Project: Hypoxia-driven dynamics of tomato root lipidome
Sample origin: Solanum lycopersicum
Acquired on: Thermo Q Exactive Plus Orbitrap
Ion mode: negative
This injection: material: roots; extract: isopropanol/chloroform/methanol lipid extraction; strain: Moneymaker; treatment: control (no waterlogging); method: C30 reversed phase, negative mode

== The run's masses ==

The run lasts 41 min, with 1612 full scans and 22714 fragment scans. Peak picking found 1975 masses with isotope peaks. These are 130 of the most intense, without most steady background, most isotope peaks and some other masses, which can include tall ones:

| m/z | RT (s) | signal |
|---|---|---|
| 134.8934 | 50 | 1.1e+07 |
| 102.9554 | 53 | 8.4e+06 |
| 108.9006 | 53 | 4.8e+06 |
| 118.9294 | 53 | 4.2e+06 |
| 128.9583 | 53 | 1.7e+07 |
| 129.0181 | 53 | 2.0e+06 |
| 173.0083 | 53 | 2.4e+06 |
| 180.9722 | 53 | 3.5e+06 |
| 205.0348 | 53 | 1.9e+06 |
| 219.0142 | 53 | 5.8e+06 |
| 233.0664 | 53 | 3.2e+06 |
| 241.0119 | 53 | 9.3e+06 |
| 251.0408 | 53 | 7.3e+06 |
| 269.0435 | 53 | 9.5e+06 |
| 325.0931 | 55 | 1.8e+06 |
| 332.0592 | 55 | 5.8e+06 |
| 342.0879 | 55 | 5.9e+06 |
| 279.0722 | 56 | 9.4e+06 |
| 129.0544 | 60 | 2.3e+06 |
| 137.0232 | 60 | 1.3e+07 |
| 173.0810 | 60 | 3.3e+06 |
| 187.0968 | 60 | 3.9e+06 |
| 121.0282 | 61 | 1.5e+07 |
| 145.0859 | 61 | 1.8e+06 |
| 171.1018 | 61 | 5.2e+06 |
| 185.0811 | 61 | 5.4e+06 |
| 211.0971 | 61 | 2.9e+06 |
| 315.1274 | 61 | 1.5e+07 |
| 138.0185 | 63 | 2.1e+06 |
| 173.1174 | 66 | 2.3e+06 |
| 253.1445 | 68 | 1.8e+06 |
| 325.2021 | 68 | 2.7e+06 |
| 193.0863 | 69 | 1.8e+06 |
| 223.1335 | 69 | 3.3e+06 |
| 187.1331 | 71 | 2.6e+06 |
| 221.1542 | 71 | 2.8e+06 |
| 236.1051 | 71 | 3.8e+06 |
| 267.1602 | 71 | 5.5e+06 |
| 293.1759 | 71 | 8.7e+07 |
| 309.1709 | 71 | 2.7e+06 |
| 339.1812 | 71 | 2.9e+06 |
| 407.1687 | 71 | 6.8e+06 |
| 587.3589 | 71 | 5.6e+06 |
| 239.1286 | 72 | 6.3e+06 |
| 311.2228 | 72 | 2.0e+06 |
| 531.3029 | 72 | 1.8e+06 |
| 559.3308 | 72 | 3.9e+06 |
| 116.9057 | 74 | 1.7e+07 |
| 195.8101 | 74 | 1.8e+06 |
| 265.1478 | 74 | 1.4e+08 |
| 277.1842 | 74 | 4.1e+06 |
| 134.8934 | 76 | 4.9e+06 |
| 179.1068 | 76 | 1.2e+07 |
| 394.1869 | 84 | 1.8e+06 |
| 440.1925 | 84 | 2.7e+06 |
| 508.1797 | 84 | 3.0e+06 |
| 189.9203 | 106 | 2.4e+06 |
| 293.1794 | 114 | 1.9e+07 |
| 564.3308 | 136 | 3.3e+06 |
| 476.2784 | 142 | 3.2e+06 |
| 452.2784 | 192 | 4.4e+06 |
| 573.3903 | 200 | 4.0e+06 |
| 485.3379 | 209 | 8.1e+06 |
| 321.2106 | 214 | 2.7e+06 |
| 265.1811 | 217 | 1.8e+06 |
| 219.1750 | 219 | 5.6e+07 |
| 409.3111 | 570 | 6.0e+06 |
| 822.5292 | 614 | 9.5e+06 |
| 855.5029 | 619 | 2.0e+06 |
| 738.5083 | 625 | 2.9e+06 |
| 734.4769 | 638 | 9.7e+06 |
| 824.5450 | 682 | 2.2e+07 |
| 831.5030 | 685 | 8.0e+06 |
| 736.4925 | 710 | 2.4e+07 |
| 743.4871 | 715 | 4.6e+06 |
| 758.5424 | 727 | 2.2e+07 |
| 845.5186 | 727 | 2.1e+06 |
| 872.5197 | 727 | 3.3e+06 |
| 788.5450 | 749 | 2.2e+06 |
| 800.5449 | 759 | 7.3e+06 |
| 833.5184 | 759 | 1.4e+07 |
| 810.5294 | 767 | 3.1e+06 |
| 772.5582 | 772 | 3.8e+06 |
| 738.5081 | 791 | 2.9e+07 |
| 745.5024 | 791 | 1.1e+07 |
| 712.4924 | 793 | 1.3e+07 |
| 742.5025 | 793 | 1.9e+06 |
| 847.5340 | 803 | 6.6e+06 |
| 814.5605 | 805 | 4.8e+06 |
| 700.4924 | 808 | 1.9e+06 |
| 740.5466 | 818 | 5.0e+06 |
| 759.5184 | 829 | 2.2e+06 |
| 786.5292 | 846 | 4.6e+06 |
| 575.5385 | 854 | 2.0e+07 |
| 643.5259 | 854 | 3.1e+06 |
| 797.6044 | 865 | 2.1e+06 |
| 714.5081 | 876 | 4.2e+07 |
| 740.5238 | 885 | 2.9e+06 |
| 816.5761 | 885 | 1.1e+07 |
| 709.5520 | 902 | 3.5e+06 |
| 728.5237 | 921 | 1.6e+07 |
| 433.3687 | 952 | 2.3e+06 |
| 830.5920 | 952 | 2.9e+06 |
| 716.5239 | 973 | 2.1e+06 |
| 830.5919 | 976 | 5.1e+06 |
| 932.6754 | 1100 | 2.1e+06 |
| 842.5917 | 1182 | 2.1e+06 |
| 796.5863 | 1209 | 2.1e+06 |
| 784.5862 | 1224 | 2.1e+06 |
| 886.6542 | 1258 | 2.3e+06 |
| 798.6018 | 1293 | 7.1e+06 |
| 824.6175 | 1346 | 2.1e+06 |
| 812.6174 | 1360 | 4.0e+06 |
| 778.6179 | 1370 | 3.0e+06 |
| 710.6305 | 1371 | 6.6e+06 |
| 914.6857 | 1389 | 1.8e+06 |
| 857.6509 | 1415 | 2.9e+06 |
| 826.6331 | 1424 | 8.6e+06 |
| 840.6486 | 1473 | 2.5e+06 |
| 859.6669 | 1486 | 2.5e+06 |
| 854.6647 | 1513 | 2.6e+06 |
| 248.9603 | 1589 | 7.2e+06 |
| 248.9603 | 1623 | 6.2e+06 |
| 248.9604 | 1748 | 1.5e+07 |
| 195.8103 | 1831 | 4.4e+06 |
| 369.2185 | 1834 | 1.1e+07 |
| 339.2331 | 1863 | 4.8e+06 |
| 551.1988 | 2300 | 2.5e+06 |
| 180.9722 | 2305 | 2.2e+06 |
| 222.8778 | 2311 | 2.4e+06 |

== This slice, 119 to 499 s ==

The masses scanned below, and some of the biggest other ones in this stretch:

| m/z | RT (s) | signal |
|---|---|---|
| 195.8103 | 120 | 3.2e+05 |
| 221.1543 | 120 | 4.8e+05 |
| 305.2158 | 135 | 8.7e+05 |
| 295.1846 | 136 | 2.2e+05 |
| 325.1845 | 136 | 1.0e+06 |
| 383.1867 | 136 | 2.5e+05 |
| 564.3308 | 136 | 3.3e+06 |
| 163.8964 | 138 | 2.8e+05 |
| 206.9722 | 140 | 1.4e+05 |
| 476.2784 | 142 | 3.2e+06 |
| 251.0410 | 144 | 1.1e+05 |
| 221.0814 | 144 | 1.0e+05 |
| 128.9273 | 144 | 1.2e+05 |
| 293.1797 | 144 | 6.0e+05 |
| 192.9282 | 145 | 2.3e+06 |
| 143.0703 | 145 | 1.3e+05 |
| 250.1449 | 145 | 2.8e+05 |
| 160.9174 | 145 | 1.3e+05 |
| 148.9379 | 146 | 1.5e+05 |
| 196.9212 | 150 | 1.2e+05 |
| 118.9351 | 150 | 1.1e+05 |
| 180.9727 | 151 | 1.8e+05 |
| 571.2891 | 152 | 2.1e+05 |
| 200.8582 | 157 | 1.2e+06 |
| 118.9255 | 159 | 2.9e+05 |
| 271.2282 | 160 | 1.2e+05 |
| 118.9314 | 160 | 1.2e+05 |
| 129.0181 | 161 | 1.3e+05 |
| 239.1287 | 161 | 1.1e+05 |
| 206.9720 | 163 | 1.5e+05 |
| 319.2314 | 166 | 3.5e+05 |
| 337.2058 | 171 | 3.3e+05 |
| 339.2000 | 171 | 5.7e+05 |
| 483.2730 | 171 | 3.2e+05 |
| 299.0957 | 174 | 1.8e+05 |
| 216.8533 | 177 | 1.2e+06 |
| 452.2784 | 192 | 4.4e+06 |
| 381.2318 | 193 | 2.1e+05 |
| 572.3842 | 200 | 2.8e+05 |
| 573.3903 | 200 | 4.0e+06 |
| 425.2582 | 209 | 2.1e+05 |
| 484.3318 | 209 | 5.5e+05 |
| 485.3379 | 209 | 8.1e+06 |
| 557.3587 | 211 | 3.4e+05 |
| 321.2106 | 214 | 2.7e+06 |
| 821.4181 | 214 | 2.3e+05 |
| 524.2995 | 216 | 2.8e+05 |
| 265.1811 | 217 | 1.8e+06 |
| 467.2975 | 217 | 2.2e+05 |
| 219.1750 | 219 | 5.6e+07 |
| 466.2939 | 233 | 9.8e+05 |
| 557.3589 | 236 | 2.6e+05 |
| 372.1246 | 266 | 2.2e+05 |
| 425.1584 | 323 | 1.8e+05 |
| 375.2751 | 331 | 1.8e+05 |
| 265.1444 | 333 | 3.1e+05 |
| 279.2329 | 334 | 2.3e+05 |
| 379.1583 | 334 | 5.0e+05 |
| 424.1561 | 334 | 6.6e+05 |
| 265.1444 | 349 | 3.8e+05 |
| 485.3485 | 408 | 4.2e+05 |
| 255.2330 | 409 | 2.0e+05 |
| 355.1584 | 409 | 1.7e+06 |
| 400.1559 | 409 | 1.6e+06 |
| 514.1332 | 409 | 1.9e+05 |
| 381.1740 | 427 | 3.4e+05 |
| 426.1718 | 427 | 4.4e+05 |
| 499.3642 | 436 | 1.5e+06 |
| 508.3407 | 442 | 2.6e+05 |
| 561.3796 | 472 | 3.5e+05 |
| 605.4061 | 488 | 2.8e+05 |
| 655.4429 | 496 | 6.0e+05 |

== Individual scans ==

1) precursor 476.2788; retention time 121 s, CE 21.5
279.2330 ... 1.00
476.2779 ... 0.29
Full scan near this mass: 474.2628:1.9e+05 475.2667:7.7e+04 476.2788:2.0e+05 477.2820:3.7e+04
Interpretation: Likely formula C23H44NO7P ([M-H]-, ion C23H43NO7P-). Likely class: Glycerophospholipids.
Peaks: 279.2330 C18H31O2-; 476.2779 precursor

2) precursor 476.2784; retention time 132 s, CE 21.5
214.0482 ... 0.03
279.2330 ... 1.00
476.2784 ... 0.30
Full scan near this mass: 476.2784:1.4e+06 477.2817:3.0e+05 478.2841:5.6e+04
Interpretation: Likely formula C23H44NO7P ([M-H]-, ion C23H43NO7P-). Likely class: Glycerophospholipids.
Peaks: 279.2330 C18H31O2-; 476.2784 precursor

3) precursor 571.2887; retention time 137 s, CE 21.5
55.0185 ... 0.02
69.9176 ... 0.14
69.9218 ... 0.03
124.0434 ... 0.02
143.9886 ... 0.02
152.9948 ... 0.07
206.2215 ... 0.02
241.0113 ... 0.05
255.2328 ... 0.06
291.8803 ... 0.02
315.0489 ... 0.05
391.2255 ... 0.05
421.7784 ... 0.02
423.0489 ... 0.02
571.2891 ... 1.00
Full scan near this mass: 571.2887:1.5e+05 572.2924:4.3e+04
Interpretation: LPI 16:0, C25H49O12P, [M-H]-; lysophosphatidylinositol by its class-specific fragments.
Peaks: 55.0185 C3H3O-; 152.9948 C3H6O5P-; 241.0113 C6H10O8P-; 255.2328 C16H31O2-; 315.0489 C9H16O10P-; 391.2255 C19H36O6P-; 571.2891 precursor

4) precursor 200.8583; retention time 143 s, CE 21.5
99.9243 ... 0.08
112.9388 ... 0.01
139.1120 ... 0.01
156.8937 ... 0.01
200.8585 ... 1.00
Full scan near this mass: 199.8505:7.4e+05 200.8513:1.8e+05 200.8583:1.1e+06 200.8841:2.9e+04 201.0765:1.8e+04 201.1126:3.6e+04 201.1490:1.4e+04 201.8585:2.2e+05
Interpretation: Reads as inorganic or metal-containing ion. This scan alone may not settle the call.

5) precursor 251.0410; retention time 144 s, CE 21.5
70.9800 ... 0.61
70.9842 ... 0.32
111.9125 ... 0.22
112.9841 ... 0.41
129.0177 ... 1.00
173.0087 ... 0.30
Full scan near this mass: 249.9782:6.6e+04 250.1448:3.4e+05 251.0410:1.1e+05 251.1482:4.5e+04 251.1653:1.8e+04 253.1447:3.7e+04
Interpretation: Best ion formula, uncertain: C8H11O9-. This scan alone may not settle the call.

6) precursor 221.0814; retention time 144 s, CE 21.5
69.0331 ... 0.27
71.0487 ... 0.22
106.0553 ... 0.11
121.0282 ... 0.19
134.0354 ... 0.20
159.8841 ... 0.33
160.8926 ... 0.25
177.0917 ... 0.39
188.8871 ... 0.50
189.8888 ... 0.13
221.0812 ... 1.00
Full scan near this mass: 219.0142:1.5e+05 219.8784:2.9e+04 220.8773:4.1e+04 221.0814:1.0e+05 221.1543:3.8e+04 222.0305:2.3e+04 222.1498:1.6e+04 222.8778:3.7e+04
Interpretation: Best ion formula, uncertain: C12H13O4-.

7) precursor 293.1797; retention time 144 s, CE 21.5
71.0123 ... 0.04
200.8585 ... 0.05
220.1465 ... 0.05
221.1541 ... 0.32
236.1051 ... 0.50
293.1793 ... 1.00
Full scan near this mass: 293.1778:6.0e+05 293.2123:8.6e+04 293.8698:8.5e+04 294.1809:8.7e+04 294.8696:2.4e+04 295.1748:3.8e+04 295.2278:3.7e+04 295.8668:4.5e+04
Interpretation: Likely Myristyl sulfate, CCCCCCCCCCCCCCOS(=O)(=O)O or a close isomer (C14H30O4S, [M-H]-).

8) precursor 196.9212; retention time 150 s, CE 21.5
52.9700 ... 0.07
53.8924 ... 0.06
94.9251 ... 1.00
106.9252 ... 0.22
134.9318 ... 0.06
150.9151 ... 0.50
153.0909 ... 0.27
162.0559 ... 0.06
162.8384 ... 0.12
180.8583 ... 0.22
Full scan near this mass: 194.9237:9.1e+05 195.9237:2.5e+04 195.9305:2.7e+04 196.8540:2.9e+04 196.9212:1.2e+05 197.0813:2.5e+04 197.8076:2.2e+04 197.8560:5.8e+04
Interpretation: Reads as inorganic or metal-containing ion.

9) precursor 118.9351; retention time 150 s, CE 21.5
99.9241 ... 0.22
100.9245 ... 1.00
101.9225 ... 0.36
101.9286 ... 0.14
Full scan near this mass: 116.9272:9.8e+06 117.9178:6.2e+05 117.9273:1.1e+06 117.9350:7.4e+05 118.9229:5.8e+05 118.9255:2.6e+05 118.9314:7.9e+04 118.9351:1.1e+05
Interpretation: Reads as inorganic or metal-containing ion. This scan alone may not settle the call. The spectrum may be mixed.

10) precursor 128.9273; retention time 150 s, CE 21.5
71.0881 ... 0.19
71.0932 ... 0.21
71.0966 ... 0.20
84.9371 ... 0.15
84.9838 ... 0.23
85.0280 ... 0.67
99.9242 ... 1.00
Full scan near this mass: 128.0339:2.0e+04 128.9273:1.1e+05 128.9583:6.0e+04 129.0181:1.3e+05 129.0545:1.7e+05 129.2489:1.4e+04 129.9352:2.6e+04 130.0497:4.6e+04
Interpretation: Reads as inorganic or metal-containing ion. This scan alone may not settle the call. The spectrum may be mixed.

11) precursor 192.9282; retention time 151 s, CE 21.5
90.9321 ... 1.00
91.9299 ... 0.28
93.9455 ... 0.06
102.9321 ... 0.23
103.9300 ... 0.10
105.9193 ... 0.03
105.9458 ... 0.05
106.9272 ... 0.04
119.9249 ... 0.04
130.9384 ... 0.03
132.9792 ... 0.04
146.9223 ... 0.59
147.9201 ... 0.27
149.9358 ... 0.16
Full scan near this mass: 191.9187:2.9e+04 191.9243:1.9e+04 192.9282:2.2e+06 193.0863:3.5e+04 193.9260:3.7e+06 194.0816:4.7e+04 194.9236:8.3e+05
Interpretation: Reads as inorganic or metal-containing ion.

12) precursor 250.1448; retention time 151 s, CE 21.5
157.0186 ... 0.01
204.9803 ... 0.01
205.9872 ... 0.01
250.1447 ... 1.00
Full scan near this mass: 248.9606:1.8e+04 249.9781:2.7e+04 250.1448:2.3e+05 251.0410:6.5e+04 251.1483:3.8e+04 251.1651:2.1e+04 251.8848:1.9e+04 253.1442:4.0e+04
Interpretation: Reads as inorganic or metal-containing ion. This scan alone may not settle the call.

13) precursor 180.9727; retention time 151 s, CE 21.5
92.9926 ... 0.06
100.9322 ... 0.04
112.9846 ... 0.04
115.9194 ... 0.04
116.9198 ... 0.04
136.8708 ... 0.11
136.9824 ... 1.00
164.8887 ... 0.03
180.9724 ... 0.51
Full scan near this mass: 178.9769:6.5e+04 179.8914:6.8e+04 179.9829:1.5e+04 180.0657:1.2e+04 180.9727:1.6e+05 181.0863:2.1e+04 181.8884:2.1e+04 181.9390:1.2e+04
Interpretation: Reads as inorganic or metal-containing ion.

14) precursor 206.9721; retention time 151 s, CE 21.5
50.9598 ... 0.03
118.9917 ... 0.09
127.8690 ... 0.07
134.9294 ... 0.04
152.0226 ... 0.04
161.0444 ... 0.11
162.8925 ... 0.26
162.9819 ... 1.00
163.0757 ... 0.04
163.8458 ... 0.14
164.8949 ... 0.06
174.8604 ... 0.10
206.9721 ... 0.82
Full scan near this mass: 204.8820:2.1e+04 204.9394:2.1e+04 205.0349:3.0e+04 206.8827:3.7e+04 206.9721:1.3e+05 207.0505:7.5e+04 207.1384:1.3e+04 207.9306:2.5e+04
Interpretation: Reads as inorganic or metal-containing ion.

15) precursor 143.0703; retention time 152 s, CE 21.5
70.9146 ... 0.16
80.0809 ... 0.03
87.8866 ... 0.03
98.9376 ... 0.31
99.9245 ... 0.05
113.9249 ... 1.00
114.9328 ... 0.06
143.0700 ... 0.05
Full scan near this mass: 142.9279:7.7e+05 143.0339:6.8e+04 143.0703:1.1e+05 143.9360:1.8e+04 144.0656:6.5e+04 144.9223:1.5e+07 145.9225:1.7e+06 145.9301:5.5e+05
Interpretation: Reads as inorganic or metal-containing ion. The spectrum may be mixed.

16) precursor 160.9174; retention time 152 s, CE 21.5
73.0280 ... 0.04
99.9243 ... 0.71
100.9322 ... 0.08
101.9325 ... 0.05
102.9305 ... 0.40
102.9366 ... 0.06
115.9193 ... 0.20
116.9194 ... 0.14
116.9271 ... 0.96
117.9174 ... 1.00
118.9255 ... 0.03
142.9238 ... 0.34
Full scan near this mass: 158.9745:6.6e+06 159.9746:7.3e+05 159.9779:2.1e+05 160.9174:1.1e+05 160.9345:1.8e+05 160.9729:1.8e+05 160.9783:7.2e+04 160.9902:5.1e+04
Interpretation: Reads as inorganic or metal-containing ion. The spectrum may be mixed.

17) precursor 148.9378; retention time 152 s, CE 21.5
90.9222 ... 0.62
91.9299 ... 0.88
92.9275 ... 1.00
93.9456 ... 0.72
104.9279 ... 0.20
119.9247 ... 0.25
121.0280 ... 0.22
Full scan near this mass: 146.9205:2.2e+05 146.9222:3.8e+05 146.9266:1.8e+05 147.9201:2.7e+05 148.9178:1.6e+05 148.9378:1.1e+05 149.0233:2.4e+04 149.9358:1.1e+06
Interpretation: Reads as inorganic or metal-containing ion. The spectrum may be mixed.

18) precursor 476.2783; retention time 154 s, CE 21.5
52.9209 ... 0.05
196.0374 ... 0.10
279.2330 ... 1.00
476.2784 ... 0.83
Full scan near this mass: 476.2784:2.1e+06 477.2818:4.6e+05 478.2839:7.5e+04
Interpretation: Likely formula C23H44NO7P ([M-H]-, ion C23H43NO7P-). Likely class: Glycerophospholipids.
Peaks: 196.0374 C5H11NO5P-; 279.2330 C18H31O2-; 476.2784 precursor

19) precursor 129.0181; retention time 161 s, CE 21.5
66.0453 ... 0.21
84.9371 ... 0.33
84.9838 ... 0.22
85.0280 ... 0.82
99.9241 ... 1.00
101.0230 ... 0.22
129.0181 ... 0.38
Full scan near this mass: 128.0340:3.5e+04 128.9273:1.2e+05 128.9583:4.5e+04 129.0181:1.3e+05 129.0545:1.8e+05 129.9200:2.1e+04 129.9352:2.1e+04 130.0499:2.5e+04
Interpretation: Reads as inorganic or metal-containing ion. The spectrum may be mixed.

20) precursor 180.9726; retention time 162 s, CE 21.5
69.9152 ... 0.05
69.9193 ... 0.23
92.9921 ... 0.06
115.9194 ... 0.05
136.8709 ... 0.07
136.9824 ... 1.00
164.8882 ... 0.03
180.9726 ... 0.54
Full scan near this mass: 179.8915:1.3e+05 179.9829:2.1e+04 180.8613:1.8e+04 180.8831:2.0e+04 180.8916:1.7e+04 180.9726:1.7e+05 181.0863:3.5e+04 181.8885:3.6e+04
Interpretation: Reads as inorganic or metal-containing ion.

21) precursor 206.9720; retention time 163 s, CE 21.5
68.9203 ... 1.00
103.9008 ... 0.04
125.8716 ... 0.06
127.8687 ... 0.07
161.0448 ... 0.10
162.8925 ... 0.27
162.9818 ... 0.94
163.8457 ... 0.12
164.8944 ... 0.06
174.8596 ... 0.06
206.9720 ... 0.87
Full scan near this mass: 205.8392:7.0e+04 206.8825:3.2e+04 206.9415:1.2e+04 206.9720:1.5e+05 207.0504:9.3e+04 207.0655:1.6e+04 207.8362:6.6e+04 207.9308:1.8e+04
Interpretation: Reads as inorganic or metal-containing ion. This scan alone may not settle the call. The spectrum may be mixed.

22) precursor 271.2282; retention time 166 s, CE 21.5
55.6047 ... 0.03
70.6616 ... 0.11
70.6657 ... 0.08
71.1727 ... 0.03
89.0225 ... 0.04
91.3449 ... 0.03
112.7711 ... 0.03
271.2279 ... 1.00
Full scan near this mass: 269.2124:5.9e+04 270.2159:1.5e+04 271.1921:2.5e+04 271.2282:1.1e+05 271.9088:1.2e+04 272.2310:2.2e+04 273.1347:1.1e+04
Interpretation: Ion formula C16H31O3-; adduct and structure open. This scan alone may not settle the call.

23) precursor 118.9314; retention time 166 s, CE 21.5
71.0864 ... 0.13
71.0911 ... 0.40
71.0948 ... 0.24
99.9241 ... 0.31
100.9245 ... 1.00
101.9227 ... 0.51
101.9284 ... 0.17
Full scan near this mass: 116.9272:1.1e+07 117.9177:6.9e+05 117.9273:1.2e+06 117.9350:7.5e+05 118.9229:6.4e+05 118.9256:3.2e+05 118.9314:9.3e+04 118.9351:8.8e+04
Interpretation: Reads as inorganic or metal-containing ion. The spectrum may be mixed.

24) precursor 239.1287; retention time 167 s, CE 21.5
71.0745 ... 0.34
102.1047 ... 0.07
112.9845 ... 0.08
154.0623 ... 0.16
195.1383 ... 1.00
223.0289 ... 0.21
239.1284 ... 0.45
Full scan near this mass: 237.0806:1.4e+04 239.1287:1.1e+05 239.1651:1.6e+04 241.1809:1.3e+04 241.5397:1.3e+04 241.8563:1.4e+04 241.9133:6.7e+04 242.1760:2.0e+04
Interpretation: Likely formula C13H20O4 ([M-H]-, ion C13H19O4-). This scan alone may not settle the call.
Chance of each structure for C13H20O4 [M-H]-: CC(C)CC(=O)C1=C(O)C(CC(C)C)OC1=O (0.06); CC(C)(C)C(=O)C1(O)OC(=O)C=C1C(C)(C)C (in silico) (0.06); other (0.88)
Peaks: 195.1383 C12H19O2- loss of CO2; 239.1284 precursor

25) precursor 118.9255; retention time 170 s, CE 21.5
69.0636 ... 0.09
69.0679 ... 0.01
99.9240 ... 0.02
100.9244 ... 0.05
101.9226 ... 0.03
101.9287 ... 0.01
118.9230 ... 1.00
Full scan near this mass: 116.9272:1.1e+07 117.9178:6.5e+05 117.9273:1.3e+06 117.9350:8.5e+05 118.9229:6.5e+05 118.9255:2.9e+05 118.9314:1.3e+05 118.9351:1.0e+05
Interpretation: Reads as inorganic or metal-containing ion. This scan alone may not settle the call.

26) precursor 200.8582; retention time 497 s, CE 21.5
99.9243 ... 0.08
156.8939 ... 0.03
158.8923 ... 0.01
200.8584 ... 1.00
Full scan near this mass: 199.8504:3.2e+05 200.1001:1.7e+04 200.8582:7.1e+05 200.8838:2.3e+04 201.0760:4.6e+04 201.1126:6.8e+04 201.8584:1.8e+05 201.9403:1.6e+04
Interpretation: Reads as inorganic or metal-containing ion.

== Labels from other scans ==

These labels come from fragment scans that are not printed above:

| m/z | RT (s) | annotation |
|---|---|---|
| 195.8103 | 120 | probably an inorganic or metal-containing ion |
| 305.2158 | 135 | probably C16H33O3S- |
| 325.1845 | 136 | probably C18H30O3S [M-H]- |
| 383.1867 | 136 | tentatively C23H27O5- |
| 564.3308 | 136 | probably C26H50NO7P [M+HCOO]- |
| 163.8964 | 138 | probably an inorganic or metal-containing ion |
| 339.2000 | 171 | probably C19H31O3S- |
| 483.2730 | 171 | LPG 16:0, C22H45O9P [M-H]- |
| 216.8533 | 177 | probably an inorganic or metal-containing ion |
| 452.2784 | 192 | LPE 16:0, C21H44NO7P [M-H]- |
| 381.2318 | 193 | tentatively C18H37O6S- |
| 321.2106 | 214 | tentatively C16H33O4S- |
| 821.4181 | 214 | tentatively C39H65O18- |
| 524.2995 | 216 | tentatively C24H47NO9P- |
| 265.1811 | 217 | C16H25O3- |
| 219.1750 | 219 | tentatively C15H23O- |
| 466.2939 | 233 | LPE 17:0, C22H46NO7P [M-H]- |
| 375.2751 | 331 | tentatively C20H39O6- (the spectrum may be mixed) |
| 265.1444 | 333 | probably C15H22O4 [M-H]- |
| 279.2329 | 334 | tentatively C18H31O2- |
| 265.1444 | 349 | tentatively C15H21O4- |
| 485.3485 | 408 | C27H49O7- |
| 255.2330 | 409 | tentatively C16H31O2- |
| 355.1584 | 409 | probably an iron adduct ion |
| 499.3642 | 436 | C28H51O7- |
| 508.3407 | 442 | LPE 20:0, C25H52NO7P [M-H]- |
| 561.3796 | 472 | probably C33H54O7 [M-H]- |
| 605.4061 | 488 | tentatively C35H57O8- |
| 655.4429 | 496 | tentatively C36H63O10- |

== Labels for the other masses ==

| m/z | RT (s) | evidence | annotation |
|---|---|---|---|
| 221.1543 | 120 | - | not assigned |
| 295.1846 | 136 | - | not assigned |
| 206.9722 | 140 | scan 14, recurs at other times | probably an inorganic or metal-containing ion (perhaps background, or a peak's tail) |
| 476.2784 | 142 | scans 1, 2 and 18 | probably C23H44NO7P [M-H]- |
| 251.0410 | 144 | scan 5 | tentatively C8H11O9- |
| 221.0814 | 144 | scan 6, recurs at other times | tentatively C12H13O4- (perhaps background, or a peak's tail) |
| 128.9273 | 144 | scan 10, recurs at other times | probably an inorganic or metal-containing ion (perhaps background, or a peak's tail) |
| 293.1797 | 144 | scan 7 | likely Myristyl sulfate or an isomer, C14H30O4S [M-H]-, usually a lab contaminant |
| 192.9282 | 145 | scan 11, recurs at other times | probably an inorganic or metal-containing ion (perhaps background, or a peak's tail) |
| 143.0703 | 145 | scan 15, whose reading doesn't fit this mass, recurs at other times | not assigned (perhaps background, or a peak's tail) |
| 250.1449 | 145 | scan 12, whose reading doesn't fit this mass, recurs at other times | not assigned (perhaps background, or a peak's tail) |
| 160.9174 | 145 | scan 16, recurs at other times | probably an inorganic or metal-containing ion (perhaps background, or a peak's tail) |
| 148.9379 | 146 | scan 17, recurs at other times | probably an inorganic or metal-containing ion (perhaps background, or a peak's tail) |
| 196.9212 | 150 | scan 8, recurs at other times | probably an inorganic or metal-containing ion (perhaps background, or a peak's tail) |
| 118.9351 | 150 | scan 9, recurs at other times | probably an inorganic or metal-containing ion (perhaps background, or a peak's tail) |
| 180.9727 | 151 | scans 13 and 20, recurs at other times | probably an inorganic or metal-containing ion (perhaps background, or a peak's tail) |
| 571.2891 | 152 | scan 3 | LPI 16:0, C25H49O12P [M-H]- |
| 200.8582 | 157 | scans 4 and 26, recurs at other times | probably an inorganic or metal-containing ion (perhaps background, or a peak's tail) |
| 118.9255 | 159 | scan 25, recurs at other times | probably an inorganic or metal-containing ion (perhaps background, or a peak's tail) |
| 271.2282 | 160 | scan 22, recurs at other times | probably C16H31O3- (perhaps background, or a peak's tail) |
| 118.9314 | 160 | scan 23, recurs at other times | probably an inorganic or metal-containing ion (perhaps background, or a peak's tail) |
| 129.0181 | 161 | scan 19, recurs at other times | probably an inorganic or metal-containing ion (perhaps background, or a peak's tail) |
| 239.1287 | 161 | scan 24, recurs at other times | probably C13H20O4 [M-H]- (perhaps background, or a peak's tail) |
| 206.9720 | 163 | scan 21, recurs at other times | probably an inorganic or metal-containing ion (perhaps background, or a peak's tail) |
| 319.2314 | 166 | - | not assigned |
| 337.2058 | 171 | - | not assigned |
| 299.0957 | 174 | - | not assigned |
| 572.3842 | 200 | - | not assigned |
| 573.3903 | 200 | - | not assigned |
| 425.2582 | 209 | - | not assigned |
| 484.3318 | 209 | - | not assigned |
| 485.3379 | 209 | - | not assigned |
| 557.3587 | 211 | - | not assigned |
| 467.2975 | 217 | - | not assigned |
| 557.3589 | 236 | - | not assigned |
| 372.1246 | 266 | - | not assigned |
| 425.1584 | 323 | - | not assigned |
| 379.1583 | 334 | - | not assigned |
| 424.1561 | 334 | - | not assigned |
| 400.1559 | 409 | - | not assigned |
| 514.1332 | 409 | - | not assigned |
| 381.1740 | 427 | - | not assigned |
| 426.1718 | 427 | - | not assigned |